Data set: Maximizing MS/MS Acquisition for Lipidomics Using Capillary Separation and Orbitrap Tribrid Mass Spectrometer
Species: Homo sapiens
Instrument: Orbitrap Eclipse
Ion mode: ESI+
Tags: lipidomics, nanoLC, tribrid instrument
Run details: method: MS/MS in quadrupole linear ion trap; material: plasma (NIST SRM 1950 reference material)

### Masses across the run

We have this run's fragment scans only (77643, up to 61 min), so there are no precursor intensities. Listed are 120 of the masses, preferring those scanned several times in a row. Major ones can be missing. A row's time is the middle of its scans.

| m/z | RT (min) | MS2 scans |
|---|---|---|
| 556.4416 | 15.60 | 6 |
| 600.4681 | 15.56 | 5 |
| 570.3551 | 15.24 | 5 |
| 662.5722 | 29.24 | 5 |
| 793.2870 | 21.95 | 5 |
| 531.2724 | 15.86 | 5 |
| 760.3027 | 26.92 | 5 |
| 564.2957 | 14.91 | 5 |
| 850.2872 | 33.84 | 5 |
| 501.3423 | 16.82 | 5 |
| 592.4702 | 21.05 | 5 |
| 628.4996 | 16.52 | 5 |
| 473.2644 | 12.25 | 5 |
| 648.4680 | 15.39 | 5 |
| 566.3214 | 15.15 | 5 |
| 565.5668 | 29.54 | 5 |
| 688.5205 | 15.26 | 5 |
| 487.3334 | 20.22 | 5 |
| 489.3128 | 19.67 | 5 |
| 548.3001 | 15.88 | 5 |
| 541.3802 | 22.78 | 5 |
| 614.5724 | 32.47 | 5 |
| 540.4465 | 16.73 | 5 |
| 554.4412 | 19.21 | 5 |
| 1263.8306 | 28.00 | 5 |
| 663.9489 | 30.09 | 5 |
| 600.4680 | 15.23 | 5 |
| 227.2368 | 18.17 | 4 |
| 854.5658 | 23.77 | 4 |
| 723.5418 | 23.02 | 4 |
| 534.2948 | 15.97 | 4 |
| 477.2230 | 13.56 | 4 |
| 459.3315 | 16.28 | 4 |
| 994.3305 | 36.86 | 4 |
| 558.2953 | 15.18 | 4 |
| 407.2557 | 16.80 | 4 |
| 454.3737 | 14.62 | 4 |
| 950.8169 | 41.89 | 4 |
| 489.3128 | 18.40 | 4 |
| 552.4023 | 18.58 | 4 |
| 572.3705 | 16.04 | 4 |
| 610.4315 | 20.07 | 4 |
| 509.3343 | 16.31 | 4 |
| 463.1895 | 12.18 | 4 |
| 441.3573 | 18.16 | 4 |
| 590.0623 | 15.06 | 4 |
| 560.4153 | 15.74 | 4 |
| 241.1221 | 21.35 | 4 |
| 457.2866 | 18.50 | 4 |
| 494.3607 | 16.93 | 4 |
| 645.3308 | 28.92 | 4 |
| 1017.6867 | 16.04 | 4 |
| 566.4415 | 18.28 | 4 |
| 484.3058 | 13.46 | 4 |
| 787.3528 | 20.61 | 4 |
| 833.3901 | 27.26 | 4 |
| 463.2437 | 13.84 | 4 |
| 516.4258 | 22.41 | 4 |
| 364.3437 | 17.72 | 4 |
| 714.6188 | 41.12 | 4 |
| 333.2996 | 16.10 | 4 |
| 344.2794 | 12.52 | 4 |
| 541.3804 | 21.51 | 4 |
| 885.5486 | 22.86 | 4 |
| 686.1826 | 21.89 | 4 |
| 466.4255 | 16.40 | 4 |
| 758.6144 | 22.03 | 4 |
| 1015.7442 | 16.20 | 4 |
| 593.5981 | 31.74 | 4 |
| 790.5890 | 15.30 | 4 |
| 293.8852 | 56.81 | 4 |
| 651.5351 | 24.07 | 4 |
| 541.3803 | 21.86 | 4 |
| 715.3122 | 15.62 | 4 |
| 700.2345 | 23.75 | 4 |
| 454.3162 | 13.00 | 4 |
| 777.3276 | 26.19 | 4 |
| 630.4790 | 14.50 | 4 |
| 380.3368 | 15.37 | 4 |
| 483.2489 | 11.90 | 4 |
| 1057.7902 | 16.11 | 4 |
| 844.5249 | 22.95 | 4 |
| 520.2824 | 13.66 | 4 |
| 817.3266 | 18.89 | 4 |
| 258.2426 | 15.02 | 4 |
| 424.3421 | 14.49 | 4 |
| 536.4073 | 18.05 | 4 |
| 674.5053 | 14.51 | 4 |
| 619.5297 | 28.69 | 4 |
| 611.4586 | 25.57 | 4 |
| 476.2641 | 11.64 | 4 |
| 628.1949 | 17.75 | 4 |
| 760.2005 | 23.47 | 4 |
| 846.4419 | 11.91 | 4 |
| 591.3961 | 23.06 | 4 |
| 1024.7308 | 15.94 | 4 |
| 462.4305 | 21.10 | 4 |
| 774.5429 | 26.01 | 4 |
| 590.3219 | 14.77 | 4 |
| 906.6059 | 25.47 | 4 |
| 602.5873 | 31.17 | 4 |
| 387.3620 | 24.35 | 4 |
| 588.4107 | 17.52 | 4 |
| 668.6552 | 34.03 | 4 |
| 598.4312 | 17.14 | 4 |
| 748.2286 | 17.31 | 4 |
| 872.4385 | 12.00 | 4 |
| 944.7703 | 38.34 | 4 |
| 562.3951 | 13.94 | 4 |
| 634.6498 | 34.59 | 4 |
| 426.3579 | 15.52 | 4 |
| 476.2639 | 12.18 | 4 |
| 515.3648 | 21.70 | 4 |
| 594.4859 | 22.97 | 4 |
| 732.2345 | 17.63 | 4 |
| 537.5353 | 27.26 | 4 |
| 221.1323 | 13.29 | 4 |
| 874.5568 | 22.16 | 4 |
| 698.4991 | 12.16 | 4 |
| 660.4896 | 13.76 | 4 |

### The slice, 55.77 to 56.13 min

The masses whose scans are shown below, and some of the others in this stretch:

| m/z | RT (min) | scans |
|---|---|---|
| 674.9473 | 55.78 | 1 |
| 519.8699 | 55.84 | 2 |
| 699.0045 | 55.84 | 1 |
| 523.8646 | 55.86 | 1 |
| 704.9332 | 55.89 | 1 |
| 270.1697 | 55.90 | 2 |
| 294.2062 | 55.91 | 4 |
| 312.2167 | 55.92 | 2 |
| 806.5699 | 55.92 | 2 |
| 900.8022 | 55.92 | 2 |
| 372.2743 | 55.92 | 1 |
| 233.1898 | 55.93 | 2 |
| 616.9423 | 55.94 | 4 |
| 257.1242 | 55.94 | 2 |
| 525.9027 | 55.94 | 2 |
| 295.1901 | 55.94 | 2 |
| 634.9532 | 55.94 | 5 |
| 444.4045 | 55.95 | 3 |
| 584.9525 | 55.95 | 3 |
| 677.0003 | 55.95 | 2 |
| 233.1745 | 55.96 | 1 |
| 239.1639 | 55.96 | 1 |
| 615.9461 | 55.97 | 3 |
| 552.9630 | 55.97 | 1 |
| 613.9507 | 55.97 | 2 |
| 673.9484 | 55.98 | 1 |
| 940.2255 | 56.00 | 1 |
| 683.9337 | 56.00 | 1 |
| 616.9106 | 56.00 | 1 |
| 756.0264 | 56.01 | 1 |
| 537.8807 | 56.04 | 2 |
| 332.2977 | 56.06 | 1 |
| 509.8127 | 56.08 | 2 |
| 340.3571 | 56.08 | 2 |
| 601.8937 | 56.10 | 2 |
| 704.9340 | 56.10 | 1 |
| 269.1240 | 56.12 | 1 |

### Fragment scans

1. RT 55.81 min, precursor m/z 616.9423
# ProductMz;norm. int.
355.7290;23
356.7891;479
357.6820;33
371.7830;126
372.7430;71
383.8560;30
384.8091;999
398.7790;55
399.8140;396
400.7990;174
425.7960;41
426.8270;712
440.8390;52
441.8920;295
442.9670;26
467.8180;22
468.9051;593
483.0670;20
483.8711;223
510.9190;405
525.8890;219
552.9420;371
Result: Reads as inorganic or metal-containing ion. Estimated probability 0.65.

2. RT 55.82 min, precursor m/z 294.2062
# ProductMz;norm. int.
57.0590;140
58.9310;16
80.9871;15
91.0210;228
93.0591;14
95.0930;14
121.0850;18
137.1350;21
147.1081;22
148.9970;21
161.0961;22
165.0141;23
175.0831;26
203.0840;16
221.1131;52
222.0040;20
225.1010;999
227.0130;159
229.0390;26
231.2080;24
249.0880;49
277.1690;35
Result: Ion formula probably C17H28NO3+. Some main peaks are unassigned, so the spectrum may be mixed.

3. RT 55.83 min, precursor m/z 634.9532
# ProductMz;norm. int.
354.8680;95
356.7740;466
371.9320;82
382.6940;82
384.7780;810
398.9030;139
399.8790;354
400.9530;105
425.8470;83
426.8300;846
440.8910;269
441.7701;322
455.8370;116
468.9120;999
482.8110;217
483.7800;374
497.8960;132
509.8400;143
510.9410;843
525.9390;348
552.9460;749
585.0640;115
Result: Reads as inorganic or metal-containing ion. Estimated probability 0.65.

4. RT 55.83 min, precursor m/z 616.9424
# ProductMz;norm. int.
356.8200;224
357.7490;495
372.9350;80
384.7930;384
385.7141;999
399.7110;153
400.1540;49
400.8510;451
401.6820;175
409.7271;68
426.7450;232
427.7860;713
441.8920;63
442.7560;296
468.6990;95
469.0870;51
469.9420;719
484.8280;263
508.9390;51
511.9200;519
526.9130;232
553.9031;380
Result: Reads as inorganic or metal-containing ion. Estimated probability 0.65.

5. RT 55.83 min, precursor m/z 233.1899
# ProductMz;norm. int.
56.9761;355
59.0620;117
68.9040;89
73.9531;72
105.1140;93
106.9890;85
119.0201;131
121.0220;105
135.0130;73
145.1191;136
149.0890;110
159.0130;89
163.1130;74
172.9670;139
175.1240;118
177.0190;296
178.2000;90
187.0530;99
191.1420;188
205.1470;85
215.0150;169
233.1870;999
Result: Precursor loses C3H6 to 191.1420. Formula: undetermined. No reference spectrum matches.

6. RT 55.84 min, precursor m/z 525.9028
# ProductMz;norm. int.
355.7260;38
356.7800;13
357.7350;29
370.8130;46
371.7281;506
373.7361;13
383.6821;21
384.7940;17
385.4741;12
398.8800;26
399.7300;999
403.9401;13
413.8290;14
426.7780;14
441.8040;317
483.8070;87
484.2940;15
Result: Reads as inorganic or metal-containing ion. Estimated probability 0.65.

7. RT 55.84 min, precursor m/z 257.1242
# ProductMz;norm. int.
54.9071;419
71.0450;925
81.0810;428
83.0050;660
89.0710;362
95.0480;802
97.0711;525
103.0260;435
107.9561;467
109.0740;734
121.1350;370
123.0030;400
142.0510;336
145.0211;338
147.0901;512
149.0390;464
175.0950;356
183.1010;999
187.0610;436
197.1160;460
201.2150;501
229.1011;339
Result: Formula: undetermined. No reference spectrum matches.

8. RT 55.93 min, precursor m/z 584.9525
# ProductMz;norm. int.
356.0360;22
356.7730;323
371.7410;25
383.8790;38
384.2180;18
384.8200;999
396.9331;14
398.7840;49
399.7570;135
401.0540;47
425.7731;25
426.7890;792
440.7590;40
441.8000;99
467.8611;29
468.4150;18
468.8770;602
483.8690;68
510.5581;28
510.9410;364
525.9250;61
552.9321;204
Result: Reads as inorganic or metal-containing ion. Estimated probability 0.65.

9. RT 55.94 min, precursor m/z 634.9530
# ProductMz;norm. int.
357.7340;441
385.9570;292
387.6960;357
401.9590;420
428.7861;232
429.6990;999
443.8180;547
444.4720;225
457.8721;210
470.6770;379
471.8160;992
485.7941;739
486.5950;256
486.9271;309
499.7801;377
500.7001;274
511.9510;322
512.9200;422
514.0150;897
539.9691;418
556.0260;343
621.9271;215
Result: Reads as inorganic or metal-containing ion. Estimated probability 0.65.

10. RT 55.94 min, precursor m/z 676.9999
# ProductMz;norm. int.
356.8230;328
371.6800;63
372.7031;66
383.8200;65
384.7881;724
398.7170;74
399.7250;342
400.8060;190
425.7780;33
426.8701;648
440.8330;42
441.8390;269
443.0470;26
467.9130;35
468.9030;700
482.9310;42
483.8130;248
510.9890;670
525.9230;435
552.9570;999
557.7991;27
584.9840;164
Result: Reads as inorganic or metal-containing ion. Estimated probability 0.65.

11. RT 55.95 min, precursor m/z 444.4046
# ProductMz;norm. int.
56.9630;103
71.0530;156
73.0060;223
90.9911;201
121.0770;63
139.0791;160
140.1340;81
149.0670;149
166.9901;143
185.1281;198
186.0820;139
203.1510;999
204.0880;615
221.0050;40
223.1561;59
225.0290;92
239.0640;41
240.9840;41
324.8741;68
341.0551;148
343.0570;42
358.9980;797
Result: Ion formula probably C26H54NO4+. Some main peaks are unassigned, so the spectrum may be mixed.

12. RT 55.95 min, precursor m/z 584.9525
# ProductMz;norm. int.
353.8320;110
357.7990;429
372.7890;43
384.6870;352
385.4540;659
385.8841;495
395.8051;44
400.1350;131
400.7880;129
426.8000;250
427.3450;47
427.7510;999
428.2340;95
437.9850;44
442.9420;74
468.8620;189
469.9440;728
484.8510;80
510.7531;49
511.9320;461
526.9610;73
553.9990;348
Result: Reads as inorganic or metal-containing ion. Estimated probability 0.65.

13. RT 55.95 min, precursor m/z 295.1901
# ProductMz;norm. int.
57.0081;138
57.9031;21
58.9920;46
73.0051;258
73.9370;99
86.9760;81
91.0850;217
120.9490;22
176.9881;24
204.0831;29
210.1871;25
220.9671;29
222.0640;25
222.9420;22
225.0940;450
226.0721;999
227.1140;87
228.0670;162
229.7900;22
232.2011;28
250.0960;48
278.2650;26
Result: Ion formula probably C17H27O4+. Another ion of the same compound would help confirm this. Some main peaks are unassigned, so the spectrum may be mixed.

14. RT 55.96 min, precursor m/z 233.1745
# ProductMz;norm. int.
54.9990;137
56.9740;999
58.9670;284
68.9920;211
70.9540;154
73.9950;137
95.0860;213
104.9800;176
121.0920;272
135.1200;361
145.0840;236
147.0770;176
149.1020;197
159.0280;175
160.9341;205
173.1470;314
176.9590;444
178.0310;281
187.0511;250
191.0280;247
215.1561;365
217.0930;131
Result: Ion formula probably C12H25O4+. The call may need more than this one scan. Some main peaks are unassigned, so the spectrum may be mixed.

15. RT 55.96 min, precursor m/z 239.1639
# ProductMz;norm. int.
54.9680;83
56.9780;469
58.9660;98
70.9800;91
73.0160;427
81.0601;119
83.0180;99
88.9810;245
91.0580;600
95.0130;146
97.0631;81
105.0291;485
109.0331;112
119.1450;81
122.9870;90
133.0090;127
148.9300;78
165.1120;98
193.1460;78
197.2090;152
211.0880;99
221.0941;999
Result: Formula: undetermined. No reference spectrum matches.

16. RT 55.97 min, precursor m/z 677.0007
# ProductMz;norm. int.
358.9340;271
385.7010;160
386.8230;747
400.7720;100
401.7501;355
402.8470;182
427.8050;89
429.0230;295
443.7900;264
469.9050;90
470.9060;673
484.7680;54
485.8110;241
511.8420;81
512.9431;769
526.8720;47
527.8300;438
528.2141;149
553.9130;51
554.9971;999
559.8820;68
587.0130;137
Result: Reads as inorganic or metal-containing ion. Estimated probability 0.65.

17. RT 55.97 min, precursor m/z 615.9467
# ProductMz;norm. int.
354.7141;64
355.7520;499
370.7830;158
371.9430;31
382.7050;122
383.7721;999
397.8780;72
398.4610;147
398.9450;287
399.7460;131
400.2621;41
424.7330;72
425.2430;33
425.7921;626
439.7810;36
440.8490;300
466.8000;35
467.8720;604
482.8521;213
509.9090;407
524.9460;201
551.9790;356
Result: Reads as inorganic or metal-containing ion. Estimated probability 0.65.

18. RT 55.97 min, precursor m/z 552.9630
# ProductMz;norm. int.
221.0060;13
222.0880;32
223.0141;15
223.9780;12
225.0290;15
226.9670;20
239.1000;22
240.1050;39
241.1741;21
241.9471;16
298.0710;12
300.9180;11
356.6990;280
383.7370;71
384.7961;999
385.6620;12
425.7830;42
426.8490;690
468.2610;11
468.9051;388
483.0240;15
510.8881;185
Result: Reads as inorganic or metal-containing ion. Estimated probability 0.65.

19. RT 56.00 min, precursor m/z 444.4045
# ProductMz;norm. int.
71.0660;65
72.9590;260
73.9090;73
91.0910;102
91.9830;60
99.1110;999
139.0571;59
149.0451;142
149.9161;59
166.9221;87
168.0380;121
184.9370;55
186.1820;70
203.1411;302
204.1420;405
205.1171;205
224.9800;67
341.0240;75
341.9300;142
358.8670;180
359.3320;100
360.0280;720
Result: Ion formula probably C26H54NO4+. Some main peaks are unassigned, so the spectrum may be mixed.

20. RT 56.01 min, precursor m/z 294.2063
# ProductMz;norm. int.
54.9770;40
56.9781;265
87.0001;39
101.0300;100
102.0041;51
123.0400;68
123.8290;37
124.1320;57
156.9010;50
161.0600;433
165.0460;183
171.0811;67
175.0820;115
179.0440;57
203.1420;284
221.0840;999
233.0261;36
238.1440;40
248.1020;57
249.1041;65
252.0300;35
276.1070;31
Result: Ion formula probably C17H28NO3+. Some main peaks are unassigned, so the spectrum may be mixed.

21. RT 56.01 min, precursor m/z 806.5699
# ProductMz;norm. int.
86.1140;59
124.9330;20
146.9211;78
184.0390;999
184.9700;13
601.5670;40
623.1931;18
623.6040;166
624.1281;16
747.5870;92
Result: Likely formula C46H80NO8P ([M+H]+, ion C46H81NO8P+). Estimated probability 0.75. Class: Glycerophospholipids.
Peaks: 184.0390 C11H6NO2+

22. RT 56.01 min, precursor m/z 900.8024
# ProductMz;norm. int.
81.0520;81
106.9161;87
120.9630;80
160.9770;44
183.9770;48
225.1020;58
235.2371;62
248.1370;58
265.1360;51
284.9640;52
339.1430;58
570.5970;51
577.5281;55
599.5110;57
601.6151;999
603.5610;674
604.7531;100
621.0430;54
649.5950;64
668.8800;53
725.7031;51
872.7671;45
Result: Ion formula C57H106NO6+; adduct and structure open. Estimated probability 0.92.
Peaks: 570.5970 C40H76N+; 872.7671 C55H102NO6+

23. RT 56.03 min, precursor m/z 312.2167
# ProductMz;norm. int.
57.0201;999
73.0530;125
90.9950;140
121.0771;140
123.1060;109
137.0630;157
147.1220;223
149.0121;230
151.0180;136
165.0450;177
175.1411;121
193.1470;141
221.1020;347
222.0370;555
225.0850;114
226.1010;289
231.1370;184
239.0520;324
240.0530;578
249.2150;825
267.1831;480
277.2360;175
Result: Ion formula probably C17H30NO4+. Some main peaks are unassigned, so the spectrum may be mixed.

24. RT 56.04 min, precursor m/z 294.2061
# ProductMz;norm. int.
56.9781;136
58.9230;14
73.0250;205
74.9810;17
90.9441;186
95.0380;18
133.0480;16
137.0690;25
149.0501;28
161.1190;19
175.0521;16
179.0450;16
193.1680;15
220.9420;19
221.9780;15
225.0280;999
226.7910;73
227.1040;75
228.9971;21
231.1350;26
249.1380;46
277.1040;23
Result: Ion formula probably C17H28NO3+. Some main peaks are unassigned, so the spectrum may be mixed.

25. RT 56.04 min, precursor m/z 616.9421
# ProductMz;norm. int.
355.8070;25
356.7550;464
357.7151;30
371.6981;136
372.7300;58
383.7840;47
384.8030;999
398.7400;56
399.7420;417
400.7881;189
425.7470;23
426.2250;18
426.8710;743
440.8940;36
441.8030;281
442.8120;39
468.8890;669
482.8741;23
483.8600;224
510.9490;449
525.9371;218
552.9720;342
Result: Reads as inorganic or metal-containing ion. Estimated probability 0.65.

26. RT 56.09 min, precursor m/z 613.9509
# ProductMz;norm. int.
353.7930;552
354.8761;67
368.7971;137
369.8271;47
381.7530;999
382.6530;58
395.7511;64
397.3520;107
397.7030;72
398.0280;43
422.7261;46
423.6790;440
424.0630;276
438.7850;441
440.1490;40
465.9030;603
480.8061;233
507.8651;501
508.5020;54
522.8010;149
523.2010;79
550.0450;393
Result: Reads as inorganic or metal-containing ion. Estimated probability 0.65.

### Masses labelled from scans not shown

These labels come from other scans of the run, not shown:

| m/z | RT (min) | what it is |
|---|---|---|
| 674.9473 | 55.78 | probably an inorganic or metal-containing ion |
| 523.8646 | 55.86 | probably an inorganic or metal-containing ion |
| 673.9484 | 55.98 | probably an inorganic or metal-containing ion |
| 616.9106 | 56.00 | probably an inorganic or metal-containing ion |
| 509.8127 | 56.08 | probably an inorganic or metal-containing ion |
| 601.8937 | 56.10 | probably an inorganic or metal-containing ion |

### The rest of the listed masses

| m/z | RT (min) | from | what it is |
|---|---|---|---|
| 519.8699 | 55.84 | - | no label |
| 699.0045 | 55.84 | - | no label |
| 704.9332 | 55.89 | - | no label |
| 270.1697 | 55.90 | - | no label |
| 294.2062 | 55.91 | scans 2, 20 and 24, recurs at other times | tentatively C17H28NO3+ (the spectrum may be mixed) (perhaps background, or a peak's tail) |
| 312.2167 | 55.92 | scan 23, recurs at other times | tentatively C17H30NO4+ (the spectrum may be mixed) (perhaps background, or a peak's tail) |
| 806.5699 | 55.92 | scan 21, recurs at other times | probably C46H80NO8P [M+H]+ (perhaps background, or a peak's tail) |
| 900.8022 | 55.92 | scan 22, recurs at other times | C57H106NO6+ (perhaps background, or a peak's tail) |
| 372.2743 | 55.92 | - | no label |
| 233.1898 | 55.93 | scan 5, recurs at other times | no label (perhaps background, or a peak's tail) |
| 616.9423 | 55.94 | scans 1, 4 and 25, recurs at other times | probably an inorganic or metal-containing ion (perhaps background, or a peak's tail) |
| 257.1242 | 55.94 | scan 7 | no label |
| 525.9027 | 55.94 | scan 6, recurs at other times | probably an inorganic or metal-containing ion (perhaps background, or a peak's tail) |
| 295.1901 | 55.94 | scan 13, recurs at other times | tentatively C17H27O4+ (the spectrum may be mixed) (perhaps background, or a peak's tail) |
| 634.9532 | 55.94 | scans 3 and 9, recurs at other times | probably an inorganic or metal-containing ion (perhaps background, or a peak's tail) |
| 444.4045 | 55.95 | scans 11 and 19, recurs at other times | tentatively C26H54NO4+ (the spectrum may be mixed) (perhaps background, or a peak's tail) |
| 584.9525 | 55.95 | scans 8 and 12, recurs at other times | probably an inorganic or metal-containing ion (perhaps background, or a peak's tail) |
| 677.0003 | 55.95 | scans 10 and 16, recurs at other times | probably an inorganic or metal-containing ion (perhaps background, or a peak's tail) |
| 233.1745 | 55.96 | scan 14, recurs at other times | tentatively C12H25O4+ (the spectrum may be mixed) (perhaps background, or a peak's tail) |
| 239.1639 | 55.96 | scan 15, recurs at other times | no label (perhaps background, or a peak's tail) |
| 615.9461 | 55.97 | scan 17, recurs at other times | probably an inorganic or metal-containing ion (perhaps background, or a peak's tail) |
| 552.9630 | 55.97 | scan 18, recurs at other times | probably an inorganic or metal-containing ion (perhaps background, or a peak's tail) |
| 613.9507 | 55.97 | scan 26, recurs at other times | probably an inorganic or metal-containing ion (perhaps background, or a peak's tail) |
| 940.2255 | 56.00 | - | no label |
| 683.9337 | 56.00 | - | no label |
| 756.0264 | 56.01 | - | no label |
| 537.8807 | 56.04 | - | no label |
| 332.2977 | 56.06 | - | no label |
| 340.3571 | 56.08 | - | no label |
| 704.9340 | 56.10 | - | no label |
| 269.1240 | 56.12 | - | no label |